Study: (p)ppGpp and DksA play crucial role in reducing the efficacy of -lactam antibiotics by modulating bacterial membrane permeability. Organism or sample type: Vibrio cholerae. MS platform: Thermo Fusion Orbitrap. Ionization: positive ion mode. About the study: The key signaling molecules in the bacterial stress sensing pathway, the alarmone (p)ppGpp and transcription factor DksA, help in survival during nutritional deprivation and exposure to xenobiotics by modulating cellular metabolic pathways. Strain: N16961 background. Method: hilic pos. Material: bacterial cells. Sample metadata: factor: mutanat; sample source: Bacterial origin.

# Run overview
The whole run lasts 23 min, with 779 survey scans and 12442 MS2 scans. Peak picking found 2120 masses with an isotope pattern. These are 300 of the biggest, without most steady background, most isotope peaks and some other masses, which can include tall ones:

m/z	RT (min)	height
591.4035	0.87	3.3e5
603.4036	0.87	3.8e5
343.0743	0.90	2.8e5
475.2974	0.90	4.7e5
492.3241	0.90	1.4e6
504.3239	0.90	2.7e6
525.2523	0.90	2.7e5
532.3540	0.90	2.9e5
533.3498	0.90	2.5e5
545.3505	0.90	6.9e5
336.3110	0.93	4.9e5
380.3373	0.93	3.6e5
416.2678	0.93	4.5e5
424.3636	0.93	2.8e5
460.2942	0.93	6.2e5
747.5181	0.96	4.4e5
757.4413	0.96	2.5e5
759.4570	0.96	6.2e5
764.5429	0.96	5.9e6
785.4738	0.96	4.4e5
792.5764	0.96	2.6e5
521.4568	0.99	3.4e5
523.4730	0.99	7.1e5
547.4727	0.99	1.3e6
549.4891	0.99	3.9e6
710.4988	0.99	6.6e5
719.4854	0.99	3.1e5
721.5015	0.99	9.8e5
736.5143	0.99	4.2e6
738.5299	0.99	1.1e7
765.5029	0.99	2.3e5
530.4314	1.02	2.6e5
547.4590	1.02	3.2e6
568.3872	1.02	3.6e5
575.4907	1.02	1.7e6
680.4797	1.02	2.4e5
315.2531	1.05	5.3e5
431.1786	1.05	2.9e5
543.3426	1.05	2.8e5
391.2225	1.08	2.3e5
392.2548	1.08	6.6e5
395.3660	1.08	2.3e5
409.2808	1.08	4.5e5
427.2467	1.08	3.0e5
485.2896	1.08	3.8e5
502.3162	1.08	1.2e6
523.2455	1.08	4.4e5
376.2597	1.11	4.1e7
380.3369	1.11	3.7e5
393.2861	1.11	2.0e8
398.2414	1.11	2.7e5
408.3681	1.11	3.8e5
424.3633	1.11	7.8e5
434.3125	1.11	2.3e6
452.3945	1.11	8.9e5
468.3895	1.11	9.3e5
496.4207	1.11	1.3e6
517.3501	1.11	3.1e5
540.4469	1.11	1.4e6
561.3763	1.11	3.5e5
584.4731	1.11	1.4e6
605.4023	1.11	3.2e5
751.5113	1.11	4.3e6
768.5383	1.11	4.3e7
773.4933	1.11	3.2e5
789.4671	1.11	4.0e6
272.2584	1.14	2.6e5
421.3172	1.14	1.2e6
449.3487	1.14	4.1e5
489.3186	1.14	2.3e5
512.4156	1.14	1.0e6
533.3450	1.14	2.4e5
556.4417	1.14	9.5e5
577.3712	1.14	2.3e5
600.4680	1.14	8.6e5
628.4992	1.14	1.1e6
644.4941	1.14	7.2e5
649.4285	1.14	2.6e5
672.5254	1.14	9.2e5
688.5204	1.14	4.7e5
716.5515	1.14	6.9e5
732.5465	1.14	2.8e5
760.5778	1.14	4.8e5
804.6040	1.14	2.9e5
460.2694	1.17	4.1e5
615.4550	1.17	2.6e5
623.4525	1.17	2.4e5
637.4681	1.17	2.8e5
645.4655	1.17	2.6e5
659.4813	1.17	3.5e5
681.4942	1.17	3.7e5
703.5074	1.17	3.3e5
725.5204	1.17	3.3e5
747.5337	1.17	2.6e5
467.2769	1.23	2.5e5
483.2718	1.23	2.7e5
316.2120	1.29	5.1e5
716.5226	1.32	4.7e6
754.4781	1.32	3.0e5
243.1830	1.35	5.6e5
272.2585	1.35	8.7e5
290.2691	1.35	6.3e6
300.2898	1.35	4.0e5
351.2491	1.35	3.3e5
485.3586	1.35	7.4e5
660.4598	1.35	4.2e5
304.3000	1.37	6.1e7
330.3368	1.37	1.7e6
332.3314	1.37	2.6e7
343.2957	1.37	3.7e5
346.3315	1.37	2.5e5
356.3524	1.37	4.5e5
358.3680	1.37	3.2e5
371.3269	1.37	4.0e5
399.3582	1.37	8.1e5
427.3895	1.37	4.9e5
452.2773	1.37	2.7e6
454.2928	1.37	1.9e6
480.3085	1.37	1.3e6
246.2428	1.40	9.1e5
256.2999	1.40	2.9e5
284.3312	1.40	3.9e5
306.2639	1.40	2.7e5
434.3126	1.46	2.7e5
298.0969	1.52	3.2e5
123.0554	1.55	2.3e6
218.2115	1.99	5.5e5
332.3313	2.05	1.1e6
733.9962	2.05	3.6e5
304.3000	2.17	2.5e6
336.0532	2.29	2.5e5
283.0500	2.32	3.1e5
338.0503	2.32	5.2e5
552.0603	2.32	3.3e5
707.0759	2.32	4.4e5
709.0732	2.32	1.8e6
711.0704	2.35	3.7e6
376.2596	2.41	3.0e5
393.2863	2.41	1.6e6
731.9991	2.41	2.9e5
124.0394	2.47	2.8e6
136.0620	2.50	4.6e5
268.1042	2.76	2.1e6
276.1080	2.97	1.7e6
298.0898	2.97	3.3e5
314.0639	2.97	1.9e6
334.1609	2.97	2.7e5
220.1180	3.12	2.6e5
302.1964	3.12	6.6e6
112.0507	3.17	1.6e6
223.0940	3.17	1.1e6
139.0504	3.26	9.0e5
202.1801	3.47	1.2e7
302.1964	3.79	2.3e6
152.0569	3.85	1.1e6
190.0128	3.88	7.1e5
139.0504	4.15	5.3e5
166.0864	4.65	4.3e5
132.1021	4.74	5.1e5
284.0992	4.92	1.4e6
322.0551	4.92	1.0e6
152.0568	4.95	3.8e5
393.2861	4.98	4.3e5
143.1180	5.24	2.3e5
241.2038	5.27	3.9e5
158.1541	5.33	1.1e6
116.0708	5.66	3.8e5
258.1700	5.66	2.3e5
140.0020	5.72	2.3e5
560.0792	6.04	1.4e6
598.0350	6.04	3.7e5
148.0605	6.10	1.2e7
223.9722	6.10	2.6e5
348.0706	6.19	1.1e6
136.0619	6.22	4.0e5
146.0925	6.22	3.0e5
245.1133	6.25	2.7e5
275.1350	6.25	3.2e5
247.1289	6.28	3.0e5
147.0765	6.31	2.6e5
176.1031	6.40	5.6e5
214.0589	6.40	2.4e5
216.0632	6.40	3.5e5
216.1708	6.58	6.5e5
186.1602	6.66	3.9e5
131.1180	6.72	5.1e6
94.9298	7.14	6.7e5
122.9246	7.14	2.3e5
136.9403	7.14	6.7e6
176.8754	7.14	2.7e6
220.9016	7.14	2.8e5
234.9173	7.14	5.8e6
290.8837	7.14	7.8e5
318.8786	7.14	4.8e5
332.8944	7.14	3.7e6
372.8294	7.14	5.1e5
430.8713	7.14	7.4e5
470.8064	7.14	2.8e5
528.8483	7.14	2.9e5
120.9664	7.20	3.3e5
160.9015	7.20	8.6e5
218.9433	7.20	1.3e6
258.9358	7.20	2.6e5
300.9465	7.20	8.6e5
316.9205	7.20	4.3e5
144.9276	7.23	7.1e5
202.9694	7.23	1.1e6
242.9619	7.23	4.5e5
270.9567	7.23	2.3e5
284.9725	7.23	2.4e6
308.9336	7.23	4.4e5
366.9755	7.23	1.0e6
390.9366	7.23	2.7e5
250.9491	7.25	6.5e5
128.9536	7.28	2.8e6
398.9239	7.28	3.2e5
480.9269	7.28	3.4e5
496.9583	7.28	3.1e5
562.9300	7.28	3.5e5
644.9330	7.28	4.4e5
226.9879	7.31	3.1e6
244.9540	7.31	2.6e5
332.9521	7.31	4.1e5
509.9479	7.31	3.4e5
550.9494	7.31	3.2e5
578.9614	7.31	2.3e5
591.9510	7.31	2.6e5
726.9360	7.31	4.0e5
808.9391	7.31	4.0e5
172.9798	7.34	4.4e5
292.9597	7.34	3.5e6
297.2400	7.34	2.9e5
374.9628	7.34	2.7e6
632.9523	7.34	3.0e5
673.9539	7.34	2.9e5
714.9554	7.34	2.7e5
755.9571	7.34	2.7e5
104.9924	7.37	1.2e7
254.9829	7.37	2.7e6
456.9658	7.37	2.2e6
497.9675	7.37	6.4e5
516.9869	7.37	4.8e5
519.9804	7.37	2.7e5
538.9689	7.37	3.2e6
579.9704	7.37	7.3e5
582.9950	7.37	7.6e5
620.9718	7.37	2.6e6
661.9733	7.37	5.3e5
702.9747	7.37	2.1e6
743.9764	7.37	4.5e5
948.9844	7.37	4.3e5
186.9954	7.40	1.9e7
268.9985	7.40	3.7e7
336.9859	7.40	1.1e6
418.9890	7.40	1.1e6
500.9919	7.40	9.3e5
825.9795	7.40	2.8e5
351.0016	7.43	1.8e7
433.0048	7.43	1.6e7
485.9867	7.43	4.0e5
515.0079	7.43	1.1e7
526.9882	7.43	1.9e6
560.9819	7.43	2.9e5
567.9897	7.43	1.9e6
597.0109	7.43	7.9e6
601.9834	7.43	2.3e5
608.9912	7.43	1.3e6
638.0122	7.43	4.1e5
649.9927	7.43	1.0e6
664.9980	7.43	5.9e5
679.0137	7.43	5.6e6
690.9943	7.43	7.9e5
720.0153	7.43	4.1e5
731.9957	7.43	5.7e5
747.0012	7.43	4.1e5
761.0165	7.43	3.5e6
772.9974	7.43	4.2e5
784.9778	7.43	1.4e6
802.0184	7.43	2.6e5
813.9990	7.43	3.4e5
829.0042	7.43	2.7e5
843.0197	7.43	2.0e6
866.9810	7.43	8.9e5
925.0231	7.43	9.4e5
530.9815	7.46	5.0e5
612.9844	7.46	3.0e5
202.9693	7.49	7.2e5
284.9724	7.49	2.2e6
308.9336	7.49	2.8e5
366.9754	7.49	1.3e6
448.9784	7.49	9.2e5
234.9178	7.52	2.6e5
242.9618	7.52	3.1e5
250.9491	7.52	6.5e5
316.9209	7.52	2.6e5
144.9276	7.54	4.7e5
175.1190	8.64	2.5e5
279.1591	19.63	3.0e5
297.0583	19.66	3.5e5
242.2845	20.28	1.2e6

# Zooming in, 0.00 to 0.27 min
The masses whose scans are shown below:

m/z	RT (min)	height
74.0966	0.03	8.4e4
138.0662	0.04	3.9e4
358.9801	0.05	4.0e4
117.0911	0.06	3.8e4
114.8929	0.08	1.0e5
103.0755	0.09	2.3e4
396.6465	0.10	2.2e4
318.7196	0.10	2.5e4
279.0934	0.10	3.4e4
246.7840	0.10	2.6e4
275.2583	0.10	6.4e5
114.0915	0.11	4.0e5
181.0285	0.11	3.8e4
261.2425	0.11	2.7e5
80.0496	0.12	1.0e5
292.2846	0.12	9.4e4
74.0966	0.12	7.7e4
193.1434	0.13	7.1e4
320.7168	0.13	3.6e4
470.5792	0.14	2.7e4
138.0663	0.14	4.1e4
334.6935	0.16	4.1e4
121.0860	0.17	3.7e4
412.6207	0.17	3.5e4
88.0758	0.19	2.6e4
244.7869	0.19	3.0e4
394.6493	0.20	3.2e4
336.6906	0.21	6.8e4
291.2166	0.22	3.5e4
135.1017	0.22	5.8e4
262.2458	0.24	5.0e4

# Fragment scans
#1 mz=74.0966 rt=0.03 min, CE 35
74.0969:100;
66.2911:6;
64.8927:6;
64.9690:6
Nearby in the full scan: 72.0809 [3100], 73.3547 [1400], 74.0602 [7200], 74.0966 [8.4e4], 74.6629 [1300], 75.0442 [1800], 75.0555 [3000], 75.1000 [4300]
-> Tentative composition C4H12N+. Possibly formed in the source.

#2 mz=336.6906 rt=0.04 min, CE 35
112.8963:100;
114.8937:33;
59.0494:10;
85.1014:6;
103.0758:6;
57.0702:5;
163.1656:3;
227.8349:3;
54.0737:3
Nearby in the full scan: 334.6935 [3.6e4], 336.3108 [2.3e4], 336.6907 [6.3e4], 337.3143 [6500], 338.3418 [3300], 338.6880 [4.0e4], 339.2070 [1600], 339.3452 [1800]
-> Reads as inorganic or metal-containing ion.

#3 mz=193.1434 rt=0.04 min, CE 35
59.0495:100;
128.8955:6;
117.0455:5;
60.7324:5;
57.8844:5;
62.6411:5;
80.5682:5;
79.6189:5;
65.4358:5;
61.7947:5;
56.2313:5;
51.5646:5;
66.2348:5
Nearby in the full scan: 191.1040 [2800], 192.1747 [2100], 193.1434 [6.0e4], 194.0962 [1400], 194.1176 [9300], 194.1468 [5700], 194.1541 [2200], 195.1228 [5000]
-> The ion is C9H21O4+.
Annotated peaks: 59.0495 C3H7O+

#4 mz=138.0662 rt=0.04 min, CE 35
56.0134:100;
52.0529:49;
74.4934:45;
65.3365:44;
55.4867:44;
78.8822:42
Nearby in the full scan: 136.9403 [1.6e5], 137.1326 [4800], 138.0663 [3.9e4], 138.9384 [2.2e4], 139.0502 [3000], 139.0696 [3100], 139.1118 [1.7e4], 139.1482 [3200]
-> The ion is C6H8N3O+. Much of the strong signal is not assigned to this ion.

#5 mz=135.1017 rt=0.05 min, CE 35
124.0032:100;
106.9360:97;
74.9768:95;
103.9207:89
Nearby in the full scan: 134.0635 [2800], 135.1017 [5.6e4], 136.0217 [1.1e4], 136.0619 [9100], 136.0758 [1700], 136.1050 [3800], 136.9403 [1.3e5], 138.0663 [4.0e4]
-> Likely formula C6H14O3 ([M+H]+, ion C6H15O3+). Much of the strong signal is not assigned to this ion.

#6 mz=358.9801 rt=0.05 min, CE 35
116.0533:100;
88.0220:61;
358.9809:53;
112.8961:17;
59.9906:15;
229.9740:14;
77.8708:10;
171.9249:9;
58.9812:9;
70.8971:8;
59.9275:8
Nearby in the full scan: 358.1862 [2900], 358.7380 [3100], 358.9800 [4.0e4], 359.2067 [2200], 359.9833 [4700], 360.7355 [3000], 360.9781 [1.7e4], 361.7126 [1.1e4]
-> Likely aluminium adduct ion: AlC15H8O7S+.

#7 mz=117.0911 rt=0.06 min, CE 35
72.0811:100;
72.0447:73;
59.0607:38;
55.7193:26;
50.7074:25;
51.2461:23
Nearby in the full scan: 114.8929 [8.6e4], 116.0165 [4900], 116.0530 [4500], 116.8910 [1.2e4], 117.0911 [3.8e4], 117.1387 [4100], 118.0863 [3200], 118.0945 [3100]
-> Tentative composition C6H13O2+. Much of the strong signal is not assigned to this ion.

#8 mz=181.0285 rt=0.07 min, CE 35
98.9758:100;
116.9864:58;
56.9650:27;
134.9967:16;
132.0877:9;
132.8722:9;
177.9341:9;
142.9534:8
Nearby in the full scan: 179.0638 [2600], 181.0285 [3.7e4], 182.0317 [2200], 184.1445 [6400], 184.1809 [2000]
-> Reads as inorganic or metal-containing ion.

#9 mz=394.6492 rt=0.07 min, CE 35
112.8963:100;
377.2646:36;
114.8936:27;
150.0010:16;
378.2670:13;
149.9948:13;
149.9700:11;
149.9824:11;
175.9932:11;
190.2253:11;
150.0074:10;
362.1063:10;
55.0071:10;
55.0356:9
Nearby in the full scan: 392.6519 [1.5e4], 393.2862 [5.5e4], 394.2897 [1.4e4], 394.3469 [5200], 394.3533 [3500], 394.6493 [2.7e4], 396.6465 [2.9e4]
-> Reads as inorganic or metal-containing ion. This scan alone may not settle the call.

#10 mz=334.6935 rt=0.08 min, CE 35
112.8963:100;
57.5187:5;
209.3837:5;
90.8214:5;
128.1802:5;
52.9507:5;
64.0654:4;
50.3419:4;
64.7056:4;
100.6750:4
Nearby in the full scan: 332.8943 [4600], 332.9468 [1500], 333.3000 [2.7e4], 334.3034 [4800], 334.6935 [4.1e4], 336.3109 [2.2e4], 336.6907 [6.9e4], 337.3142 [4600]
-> Reads as inorganic or metal-containing ion. This scan alone may not settle the call.

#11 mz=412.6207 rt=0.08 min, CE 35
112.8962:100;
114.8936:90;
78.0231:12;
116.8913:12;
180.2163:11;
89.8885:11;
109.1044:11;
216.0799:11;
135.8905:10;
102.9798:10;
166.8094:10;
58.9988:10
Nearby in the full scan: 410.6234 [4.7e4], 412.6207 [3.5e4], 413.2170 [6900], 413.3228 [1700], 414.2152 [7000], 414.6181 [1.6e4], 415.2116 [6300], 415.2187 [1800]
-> Reads as inorganic or metal-containing ion. This scan alone may not settle the call.

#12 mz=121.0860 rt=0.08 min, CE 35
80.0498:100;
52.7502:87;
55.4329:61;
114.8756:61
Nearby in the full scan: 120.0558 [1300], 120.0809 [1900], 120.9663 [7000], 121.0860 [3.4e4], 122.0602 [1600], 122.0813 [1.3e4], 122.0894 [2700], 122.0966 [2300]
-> Tentative composition C5H13O3+. This scan alone may not settle the call. Much of the strong signal is not assigned to this ion.

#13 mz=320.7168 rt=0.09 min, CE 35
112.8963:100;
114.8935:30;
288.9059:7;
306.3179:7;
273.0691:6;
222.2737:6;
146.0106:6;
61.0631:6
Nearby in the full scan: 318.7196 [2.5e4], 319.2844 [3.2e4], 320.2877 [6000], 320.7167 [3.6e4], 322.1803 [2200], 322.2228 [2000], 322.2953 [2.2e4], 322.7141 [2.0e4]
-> Reads as inorganic or metal-containing ion. This scan alone may not settle the call.

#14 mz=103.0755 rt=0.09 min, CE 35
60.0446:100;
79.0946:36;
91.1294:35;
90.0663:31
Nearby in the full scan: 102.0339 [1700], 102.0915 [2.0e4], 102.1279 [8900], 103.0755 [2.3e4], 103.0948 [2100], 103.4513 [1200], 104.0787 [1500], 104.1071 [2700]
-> Tentative composition C5H11O2+. Possibly formed in the source. Much of the strong signal is not assigned to this ion.

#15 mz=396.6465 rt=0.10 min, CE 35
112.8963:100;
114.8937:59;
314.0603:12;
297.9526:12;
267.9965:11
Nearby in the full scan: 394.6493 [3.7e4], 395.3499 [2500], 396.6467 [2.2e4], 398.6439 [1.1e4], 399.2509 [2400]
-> Reads as inorganic or metal-containing ion.

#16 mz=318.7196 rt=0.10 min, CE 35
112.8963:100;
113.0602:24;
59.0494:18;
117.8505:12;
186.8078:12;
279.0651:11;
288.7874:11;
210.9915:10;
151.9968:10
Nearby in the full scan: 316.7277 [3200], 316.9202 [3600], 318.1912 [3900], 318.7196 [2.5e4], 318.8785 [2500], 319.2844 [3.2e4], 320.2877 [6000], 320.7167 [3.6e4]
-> Reads as inorganic or metal-containing ion. The spectrum may be mixed.

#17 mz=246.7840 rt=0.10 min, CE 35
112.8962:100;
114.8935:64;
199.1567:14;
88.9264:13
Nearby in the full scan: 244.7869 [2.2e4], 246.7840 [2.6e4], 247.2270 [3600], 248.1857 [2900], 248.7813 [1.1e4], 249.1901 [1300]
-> Reads as inorganic or metal-containing ion. This scan alone may not settle the call.

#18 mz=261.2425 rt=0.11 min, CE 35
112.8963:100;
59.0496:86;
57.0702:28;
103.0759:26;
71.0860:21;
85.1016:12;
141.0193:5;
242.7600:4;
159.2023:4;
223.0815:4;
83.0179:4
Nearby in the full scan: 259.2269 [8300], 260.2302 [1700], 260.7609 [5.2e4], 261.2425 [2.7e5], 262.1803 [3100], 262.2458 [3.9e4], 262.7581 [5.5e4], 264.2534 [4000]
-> Likely formula C15H32O3 ([M+H]+, ion C15H33O3+).
Ranked candidates for C15H32O3 [M+H]+: 1-[2-(2-methoxyethoxy)ethoxy]decane, CCCCCCCCCCOCCOCCOC 45% | something else 55%
Annotated peaks: 57.0702 C4H9+ | 59.0496 C3H7O+ | 71.0860 C5H11+ | 85.1016 C6H13+ | 103.0759 C5H11O2+

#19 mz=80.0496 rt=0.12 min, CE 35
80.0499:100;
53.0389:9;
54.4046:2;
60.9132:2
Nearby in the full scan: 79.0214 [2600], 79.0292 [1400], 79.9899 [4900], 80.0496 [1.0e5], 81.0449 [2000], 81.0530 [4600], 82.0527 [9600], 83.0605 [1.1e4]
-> The ion is C5H6N+. This scan alone may not settle the call.
Annotated peaks: 53.0389 C4H5+ | 80.0499 C5H6N+ (precursor)

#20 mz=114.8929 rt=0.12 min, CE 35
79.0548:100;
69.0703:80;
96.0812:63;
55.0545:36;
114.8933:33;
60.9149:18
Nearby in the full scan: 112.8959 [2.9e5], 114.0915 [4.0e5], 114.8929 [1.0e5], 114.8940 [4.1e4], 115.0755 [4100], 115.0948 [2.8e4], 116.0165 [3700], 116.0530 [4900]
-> Formula: undetermined. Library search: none.

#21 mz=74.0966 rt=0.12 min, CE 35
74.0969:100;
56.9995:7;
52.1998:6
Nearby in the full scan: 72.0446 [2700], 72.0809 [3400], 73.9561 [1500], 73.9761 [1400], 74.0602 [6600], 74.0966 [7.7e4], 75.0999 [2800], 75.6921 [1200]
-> Tentative composition C4H12N+. Possibly formed in the source.

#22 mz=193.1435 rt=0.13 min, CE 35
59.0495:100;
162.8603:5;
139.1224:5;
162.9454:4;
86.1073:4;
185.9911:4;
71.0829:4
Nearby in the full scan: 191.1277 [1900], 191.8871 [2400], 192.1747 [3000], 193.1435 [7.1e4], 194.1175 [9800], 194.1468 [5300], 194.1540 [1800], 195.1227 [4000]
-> Tentative composition C9H21O4+.
Annotated peaks: 59.0495 C3H7O+

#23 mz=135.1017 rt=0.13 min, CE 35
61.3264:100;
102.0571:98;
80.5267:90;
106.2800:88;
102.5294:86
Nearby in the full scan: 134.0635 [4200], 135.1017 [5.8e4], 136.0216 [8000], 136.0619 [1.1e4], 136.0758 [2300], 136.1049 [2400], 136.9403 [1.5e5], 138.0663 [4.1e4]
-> Tentative composition C6H15O3+. This scan alone may not settle the call. Much of the strong signal is not assigned to this ion.

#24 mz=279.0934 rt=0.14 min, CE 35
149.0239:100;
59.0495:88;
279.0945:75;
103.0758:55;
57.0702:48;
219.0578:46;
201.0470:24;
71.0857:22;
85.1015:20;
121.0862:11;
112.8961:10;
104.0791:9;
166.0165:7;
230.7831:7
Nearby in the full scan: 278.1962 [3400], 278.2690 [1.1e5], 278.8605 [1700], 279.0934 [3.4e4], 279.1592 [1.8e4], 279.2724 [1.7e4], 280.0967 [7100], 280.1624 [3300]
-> Tentative composition C18H16OP+. The spectrum may be mixed.

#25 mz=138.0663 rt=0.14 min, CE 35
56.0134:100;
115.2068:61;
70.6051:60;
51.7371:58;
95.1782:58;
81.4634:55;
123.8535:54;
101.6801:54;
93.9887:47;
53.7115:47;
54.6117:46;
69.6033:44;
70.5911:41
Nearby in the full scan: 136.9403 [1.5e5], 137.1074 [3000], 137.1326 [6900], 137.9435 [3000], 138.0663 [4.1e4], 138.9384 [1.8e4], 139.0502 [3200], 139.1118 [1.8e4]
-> The ion is C6H8N3O+. Much of the strong signal is not assigned to this ion.

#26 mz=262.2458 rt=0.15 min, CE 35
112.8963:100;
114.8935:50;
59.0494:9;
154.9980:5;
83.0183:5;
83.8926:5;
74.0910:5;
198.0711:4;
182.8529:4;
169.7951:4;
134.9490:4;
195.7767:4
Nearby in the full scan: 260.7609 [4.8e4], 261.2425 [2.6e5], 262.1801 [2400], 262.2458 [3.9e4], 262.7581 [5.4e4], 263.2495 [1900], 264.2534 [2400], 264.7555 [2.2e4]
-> The ion is C15H33O3+. The selected precursor is its M+1 isotope peak. The spectrum may be mixed.

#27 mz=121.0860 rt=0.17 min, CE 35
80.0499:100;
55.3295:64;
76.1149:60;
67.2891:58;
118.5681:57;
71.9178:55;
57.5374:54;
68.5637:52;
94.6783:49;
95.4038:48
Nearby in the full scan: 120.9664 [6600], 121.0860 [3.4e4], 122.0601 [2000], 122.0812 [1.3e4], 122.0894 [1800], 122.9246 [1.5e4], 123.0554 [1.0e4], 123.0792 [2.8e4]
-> Tentative composition C5H13O3+. This scan alone may not settle the call. Much of the strong signal is not assigned to this ion.

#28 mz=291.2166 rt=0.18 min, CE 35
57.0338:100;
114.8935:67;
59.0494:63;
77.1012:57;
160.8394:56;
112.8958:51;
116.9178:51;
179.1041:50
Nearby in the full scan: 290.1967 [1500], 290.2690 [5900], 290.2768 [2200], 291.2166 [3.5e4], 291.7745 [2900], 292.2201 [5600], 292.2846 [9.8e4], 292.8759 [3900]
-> Tentative composition C15H31O5+. Much of the strong signal is not assigned to this ion.

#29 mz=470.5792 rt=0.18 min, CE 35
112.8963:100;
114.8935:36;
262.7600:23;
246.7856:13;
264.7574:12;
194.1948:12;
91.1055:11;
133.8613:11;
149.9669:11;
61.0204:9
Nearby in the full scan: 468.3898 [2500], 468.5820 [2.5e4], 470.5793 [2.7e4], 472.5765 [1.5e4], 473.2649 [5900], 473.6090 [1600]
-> Reads as inorganic or metal-containing ion.

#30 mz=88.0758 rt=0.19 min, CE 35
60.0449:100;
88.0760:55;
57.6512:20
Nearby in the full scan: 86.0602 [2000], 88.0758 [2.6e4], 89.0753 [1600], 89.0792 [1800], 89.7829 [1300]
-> Likely formula C4H9NO ([M+H]+, ion C4H10NO+). This scan alone may not settle the call.
Ranked candidates for C4H9NO [M+H]+: N-ethylacetamide, CCNC(C)=O 15% | Butyramide, CCCC(N)=O 7% | [(2S,3S)-3-methylaziridin-2-yl]methanol, CC1NC1CO (in silico) 7% | something else 71%
Annotated peaks: 60.0449 C2H6NO+ | 88.0760 C4H10NO+ (precursor)

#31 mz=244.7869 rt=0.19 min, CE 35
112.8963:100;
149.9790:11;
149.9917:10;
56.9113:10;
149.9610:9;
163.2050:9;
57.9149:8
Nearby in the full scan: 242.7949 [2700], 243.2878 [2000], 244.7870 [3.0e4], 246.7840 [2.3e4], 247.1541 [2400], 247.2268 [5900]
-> Reads as inorganic or metal-containing ion.

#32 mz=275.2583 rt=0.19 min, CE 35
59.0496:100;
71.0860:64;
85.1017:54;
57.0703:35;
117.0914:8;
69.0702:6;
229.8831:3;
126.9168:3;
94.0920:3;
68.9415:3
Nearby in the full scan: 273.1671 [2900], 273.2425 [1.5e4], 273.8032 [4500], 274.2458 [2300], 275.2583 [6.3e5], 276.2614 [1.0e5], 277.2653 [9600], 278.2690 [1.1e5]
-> Likely formula C16H34O3 ([M+H]+, ion C16H35O3+).
Ranked candidates for C16H34O3 [M+H]+: 1-(1-decoxypropan-2-yloxy)propan-2-ol, CCCCCCCCCCOCC(C)OCC(C)O 11% | CC(C)CCCC(C)CCOCC(C)OCC(C)O (in silico) 8% | something else 81%
Annotated peaks: 57.0703 C4H9+ | 59.0496 C3H7O+ | 69.0702 C5H9+ | 71.0860 C5H11+ | 85.1017 C6H13+ | 117.0914 C6H13O2+

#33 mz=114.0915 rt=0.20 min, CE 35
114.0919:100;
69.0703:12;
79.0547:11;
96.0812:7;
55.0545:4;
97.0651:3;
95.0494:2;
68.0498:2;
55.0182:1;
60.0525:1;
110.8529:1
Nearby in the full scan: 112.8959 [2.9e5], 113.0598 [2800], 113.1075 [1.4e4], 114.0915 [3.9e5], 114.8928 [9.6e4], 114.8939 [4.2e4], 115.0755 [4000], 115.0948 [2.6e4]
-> The ion is C6H12NO+.
Annotated peaks: 55.0182 C3H3O+ | 55.0545 C4H7+ | 68.0498 C4H6N+ | 69.0703 C5H9+ | 79.0547 C6H7+ | 96.0812 C6H10N+ | 97.0651 C6H9O+ | 114.0919 C6H12NO+ (precursor)

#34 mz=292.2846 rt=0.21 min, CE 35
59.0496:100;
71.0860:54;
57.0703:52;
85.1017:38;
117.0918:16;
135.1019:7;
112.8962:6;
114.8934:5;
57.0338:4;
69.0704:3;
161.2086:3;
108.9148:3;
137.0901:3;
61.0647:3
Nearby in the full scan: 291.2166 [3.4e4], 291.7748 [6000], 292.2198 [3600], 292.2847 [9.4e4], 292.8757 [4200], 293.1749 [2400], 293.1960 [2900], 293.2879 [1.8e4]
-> Likely formula C16H34O3 ([M+NH4]+, ion C16H38NO3+).
Annotated peaks: 57.0703 C4H9+ | 59.0496 C3H7O+ | 71.0860 C5H11+ | 85.1017 C6H13+ | 117.0918 C6H13O2+ | 135.1019 C6H15O3+

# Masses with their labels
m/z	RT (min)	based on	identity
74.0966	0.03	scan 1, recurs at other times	tentatively C4H12N+ (perhaps background, or a peak's tail)
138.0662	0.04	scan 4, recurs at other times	probably C6H8N3O+ (the spectrum may be mixed) (perhaps background, or a peak's tail)
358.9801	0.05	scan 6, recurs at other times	probably an aluminium adduct ion (perhaps background, or a peak's tail)
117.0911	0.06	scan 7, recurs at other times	tentatively C6H13O2+ (the spectrum may be mixed) (perhaps background, or a peak's tail)
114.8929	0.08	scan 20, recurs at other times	unlabelled (perhaps background, or a peak's tail)
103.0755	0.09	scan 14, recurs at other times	tentatively C5H11O2+ (the spectrum may be mixed) (perhaps background, or a peak's tail)
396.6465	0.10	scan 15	probably an inorganic or metal-containing ion
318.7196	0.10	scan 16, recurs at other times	probably an inorganic or metal-containing ion (perhaps background, or a peak's tail)
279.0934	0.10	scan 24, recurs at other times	tentatively C18H16OP+ (the spectrum may be mixed) (perhaps background, or a peak's tail)
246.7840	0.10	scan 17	probably an inorganic or metal-containing ion
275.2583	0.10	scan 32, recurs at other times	probably C16H34O3 [M+H]+ (perhaps background, or a peak's tail)
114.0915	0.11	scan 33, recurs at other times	C6H12NO+ (perhaps background, or a peak's tail)
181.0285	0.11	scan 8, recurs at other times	probably an inorganic or metal-containing ion (perhaps background, or a peak's tail)
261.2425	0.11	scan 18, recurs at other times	probably C15H32O3 [M+H]+ (perhaps background, or a peak's tail)
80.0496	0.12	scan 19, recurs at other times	probably C5H6N+ (perhaps background, or a peak's tail)
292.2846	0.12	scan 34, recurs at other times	probably C16H34O3 [M+NH4]+ (perhaps background, or a peak's tail)
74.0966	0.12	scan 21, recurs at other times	tentatively C4H12N+ (perhaps background, or a peak's tail)
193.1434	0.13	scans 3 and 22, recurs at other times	C9H21O4+ (perhaps background, or a peak's tail)
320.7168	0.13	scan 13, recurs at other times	probably an inorganic or metal-containing ion (perhaps background, or a peak's tail)
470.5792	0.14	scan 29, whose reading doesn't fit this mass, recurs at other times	unlabelled (perhaps background, or a peak's tail)
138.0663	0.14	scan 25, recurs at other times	probably C6H8N3O+ (the spectrum may be mixed) (perhaps background, or a peak's tail)
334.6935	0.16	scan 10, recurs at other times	probably an inorganic or metal-containing ion (perhaps background, or a peak's tail)
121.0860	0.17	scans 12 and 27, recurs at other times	tentatively C5H13O3+ (the spectrum may be mixed) (perhaps background, or a peak's tail)
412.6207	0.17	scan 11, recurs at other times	probably an inorganic or metal-containing ion (perhaps background, or a peak's tail)
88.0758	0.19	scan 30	probably C4H9NO [M+H]+
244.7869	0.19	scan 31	probably an inorganic or metal-containing ion
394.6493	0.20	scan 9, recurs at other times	probably an inorganic or metal-containing ion (perhaps background, or a peak's tail)
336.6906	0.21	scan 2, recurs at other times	probably an inorganic or metal-containing ion (perhaps background, or a peak's tail)
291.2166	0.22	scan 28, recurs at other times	tentatively C15H31O5+ (the spectrum may be mixed) (perhaps background, or a peak's tail)
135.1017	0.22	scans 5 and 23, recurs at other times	probably C6H14O3 [M+H]+ (the spectrum may be mixed) (perhaps background, or a peak's tail)
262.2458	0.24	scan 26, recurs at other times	perhaps an isotope peak of C15H33O3+ (perhaps background, or a peak's tail)